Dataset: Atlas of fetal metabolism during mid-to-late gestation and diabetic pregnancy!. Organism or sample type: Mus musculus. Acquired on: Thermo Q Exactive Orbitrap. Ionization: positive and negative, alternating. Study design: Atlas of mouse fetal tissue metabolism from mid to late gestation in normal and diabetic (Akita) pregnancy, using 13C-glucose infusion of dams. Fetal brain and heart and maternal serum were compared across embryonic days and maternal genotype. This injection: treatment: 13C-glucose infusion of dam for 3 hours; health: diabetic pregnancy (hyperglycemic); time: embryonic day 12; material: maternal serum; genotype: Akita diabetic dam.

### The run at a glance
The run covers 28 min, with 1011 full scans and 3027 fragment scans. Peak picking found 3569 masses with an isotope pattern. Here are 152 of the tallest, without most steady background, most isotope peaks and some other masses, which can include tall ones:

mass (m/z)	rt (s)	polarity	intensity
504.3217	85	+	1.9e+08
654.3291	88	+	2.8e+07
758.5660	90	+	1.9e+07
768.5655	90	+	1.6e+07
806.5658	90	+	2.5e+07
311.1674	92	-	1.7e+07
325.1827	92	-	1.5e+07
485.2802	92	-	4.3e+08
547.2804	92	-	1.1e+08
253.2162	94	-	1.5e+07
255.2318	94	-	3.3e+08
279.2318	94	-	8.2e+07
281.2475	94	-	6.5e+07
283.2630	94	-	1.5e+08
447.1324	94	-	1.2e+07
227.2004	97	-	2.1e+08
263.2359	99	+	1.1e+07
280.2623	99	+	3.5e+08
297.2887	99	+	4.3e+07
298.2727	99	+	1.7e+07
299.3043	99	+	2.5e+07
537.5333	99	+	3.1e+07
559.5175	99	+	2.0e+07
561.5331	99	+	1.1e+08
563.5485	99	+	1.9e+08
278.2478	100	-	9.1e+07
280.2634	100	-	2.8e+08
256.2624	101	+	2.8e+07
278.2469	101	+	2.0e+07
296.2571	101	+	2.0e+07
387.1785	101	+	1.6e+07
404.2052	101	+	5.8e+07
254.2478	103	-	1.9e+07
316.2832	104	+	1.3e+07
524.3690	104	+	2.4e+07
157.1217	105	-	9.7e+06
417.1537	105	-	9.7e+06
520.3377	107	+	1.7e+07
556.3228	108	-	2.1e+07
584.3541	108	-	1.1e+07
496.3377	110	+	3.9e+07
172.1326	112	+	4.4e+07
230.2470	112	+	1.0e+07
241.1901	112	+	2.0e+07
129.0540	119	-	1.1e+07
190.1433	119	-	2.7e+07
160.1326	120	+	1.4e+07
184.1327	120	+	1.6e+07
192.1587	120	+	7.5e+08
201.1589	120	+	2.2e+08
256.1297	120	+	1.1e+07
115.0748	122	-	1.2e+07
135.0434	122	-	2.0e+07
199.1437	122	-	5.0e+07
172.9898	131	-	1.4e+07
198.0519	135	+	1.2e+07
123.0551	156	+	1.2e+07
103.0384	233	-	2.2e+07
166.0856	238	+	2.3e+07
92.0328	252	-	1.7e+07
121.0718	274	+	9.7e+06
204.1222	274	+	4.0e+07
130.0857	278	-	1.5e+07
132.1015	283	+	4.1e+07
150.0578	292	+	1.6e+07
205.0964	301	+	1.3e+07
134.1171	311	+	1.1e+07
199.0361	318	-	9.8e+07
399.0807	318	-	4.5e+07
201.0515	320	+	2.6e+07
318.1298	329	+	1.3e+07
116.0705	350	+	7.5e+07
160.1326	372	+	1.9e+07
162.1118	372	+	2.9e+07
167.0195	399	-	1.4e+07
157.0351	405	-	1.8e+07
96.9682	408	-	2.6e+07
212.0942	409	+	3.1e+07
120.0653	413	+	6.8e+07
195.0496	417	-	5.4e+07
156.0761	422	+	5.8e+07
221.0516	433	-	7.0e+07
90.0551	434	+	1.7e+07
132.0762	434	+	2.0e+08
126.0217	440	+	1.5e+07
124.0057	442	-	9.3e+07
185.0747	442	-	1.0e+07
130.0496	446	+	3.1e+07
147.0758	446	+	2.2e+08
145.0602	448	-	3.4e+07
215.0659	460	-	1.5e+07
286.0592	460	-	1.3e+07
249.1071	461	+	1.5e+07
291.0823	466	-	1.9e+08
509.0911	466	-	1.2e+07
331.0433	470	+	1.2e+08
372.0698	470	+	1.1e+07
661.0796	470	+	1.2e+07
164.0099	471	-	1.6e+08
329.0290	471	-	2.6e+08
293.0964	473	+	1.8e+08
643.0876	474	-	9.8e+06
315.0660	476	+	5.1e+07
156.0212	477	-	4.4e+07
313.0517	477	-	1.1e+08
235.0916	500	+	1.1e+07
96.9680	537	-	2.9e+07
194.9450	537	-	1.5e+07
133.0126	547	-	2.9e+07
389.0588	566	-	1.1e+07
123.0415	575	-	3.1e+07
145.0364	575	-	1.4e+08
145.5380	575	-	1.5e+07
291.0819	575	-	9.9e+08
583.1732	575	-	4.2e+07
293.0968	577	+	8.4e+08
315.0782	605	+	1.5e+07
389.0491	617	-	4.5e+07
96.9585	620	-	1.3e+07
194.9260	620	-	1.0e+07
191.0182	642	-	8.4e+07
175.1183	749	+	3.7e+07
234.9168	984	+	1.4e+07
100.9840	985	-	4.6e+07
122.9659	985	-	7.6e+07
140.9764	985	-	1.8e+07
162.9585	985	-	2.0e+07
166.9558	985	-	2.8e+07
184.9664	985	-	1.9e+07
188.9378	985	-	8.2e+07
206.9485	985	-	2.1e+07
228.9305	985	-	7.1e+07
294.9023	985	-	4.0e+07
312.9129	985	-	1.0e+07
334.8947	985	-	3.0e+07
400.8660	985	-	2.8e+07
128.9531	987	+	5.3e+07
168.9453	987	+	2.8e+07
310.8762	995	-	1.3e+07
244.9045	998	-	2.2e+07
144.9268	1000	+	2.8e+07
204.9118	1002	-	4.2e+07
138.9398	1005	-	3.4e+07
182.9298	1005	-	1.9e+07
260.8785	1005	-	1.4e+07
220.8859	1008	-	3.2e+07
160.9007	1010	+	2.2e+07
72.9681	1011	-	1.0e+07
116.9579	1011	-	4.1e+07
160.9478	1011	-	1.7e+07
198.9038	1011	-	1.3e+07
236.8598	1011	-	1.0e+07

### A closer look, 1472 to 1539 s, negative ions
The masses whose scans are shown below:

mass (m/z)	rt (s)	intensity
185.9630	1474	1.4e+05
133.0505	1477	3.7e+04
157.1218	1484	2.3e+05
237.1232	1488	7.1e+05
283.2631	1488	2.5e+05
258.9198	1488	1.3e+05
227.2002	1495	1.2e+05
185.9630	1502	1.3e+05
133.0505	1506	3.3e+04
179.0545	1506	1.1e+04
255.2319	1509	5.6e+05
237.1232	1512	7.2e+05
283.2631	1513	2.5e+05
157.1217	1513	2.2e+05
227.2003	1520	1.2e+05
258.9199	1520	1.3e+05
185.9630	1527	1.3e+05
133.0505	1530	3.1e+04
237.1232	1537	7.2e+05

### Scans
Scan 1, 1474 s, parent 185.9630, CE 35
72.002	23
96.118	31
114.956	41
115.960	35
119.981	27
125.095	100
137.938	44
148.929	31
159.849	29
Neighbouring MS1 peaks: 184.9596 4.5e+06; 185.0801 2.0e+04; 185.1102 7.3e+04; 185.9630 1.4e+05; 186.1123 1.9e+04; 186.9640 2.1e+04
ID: Reads as inorganic or metal-containing ion. (p = 0.80)

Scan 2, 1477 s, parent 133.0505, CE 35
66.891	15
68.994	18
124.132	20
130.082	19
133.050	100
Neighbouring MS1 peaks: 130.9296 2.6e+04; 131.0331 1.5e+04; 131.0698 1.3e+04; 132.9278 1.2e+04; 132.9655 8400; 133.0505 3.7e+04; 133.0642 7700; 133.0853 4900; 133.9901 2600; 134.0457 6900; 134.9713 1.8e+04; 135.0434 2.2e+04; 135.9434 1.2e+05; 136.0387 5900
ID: Tentative composition C5H9O4-.

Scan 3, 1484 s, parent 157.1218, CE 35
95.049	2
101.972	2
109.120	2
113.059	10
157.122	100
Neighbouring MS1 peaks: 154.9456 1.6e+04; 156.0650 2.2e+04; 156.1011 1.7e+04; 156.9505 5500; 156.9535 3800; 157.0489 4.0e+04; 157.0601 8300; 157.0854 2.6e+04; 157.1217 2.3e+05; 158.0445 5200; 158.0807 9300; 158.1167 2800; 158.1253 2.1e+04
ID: The ion is C9H17O2-. A better scan would help confirm this.

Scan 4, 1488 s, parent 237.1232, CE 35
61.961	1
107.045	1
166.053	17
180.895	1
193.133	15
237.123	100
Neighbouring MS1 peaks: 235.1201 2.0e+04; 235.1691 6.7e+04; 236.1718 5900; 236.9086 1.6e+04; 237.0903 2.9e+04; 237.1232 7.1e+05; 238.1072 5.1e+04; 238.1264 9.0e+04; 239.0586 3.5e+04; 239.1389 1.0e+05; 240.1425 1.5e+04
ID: Tentative composition C12H17N2O3-.

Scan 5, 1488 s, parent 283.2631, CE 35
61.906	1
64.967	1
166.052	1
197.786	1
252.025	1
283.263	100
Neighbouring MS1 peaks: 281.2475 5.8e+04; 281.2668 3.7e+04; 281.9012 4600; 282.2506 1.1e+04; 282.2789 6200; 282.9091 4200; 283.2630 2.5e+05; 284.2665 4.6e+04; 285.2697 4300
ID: The ion is C18H35O2-.

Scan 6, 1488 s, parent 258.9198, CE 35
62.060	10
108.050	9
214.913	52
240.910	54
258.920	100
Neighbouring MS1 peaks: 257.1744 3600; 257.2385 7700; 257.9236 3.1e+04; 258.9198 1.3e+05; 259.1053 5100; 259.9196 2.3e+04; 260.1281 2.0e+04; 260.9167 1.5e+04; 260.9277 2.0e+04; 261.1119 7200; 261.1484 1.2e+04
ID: Reads as inorganic or metal-containing ion. (p = 0.65)

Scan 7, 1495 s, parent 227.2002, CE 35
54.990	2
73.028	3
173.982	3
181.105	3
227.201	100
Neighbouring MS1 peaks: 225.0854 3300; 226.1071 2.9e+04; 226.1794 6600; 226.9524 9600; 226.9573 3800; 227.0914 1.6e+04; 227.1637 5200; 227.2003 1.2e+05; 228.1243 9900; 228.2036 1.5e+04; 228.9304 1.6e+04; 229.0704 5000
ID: Tentative composition C14H27O2-.

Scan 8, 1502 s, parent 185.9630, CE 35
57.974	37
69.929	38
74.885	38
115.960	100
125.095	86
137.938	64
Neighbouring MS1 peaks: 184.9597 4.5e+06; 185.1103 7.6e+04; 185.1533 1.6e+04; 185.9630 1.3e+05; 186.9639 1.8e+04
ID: Reads as inorganic or metal-containing ion. A better scan would help confirm this. (p = 0.78)

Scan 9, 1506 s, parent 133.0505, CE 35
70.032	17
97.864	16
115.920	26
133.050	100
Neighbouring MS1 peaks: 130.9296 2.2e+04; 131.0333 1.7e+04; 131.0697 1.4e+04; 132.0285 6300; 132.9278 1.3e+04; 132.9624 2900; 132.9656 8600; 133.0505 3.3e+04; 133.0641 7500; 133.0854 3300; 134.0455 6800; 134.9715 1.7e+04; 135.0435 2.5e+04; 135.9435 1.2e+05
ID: Tentative composition C5H9O4-. The spectrum may be mixed.

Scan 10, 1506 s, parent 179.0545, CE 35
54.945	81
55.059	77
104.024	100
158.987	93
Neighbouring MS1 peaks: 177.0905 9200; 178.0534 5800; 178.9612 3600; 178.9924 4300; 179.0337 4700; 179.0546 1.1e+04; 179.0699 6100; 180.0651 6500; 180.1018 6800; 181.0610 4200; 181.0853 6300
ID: Tentative composition C6H11O6-. A better scan would help confirm this. Some main peaks are unassigned, so the spectrum may be mixed. The spectrum may be mixed.

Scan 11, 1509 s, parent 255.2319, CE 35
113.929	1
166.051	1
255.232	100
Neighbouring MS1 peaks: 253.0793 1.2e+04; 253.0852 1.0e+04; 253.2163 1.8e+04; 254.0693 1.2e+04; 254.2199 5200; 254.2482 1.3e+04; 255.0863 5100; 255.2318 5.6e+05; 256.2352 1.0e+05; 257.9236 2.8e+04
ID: The ion is C16H31O2-. A better scan would help confirm this.

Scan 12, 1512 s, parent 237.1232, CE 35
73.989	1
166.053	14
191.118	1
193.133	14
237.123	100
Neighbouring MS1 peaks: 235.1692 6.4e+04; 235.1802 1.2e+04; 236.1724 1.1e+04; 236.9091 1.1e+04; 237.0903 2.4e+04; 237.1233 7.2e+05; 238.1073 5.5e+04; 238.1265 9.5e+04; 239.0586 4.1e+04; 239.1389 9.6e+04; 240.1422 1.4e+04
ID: Tentative composition C12H17N2O3-. A better scan would help confirm this.

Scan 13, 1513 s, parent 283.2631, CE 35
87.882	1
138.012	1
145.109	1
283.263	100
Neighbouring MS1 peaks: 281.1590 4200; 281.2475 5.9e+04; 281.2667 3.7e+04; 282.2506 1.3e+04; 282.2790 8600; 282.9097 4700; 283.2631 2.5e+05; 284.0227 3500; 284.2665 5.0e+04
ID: Tentative composition C18H35O2-.

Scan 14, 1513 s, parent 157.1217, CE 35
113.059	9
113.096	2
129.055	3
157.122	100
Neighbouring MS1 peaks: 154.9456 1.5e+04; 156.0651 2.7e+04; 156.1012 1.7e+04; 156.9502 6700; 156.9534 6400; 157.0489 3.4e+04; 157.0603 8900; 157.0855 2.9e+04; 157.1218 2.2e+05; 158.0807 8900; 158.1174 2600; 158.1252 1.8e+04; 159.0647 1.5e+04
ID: Tentative composition C9H17O2-. A better scan would help confirm this.

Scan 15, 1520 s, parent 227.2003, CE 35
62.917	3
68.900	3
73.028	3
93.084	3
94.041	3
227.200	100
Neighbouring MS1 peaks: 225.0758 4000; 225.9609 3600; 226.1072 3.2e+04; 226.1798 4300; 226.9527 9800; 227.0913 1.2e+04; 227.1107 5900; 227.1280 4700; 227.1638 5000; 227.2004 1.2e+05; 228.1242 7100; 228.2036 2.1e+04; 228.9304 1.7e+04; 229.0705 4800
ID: Tentative composition C14H27O2-.

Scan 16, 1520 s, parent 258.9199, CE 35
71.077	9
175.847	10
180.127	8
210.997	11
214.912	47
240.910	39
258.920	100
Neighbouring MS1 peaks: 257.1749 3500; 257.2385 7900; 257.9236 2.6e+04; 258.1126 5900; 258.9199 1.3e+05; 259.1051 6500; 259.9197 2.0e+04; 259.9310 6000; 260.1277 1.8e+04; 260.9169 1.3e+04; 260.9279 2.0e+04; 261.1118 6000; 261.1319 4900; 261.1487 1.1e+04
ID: Reads as inorganic or metal-containing ion. (p = 0.65)

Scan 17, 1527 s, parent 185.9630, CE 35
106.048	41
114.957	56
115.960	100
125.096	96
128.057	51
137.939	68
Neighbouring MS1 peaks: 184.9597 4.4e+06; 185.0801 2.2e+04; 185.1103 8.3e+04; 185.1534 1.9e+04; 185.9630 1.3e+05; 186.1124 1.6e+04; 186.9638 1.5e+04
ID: Reads as inorganic or metal-containing ion. (p = 0.80)

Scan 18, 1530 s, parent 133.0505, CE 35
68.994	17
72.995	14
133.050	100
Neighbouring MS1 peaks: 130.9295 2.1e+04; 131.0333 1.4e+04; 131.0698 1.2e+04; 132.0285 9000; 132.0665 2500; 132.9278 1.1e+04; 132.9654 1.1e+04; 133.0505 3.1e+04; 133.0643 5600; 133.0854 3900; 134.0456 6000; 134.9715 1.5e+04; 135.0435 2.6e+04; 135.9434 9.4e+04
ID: The ion is C5H9O4-. A better scan would help confirm this.

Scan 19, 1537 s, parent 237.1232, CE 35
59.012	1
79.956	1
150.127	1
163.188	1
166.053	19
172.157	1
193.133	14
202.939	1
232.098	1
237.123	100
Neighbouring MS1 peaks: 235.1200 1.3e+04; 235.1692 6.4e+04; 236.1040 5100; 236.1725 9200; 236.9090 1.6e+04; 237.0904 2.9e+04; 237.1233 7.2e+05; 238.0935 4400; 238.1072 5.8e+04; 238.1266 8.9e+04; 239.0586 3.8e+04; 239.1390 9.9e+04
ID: Tentative composition C12H17N2O3-. A better scan would help confirm this.

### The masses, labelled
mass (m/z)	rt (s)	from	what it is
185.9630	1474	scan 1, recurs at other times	probably an inorganic or metal-containing ion (perhaps background, or a peak's tail)
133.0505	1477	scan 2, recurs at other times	tentatively C5H9O4- (perhaps background, or a peak's tail)
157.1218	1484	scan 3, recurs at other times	probably C9H17O2- (perhaps background, or a peak's tail)
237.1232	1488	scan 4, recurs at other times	tentatively C12H17N2O3- (perhaps background, or a peak's tail)
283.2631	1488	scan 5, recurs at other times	probably C18H35O2- (perhaps background, or a peak's tail)
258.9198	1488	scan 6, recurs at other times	probably an inorganic or metal-containing ion (perhaps background, or a peak's tail)
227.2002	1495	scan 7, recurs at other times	tentatively C14H27O2- (perhaps background, or a peak's tail)
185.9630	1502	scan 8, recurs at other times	probably an inorganic or metal-containing ion (perhaps background, or a peak's tail)
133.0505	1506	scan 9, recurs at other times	tentatively C5H9O4- (the spectrum may be mixed) (perhaps background, or a peak's tail)
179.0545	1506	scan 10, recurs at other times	tentatively C6H11O6- (the spectrum may be mixed) (perhaps background, or a peak's tail)
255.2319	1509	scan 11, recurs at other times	probably C16H31O2- (perhaps background, or a peak's tail)
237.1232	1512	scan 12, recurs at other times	tentatively C12H17N2O3- (perhaps background, or a peak's tail)
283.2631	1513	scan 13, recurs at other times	tentatively C18H35O2- (perhaps background, or a peak's tail)
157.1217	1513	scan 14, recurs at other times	tentatively C9H17O2- (perhaps background, or a peak's tail)
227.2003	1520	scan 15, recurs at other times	tentatively C14H27O2- (perhaps background, or a peak's tail)
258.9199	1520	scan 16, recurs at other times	probably an inorganic or metal-containing ion (perhaps background, or a peak's tail)
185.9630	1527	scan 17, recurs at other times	probably an inorganic or metal-containing ion (perhaps background, or a peak's tail)
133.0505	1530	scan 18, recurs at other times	probably C5H9O4- (perhaps background, or a peak's tail)
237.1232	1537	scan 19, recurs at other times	tentatively C12H17N2O3- (perhaps background, or a peak's tail)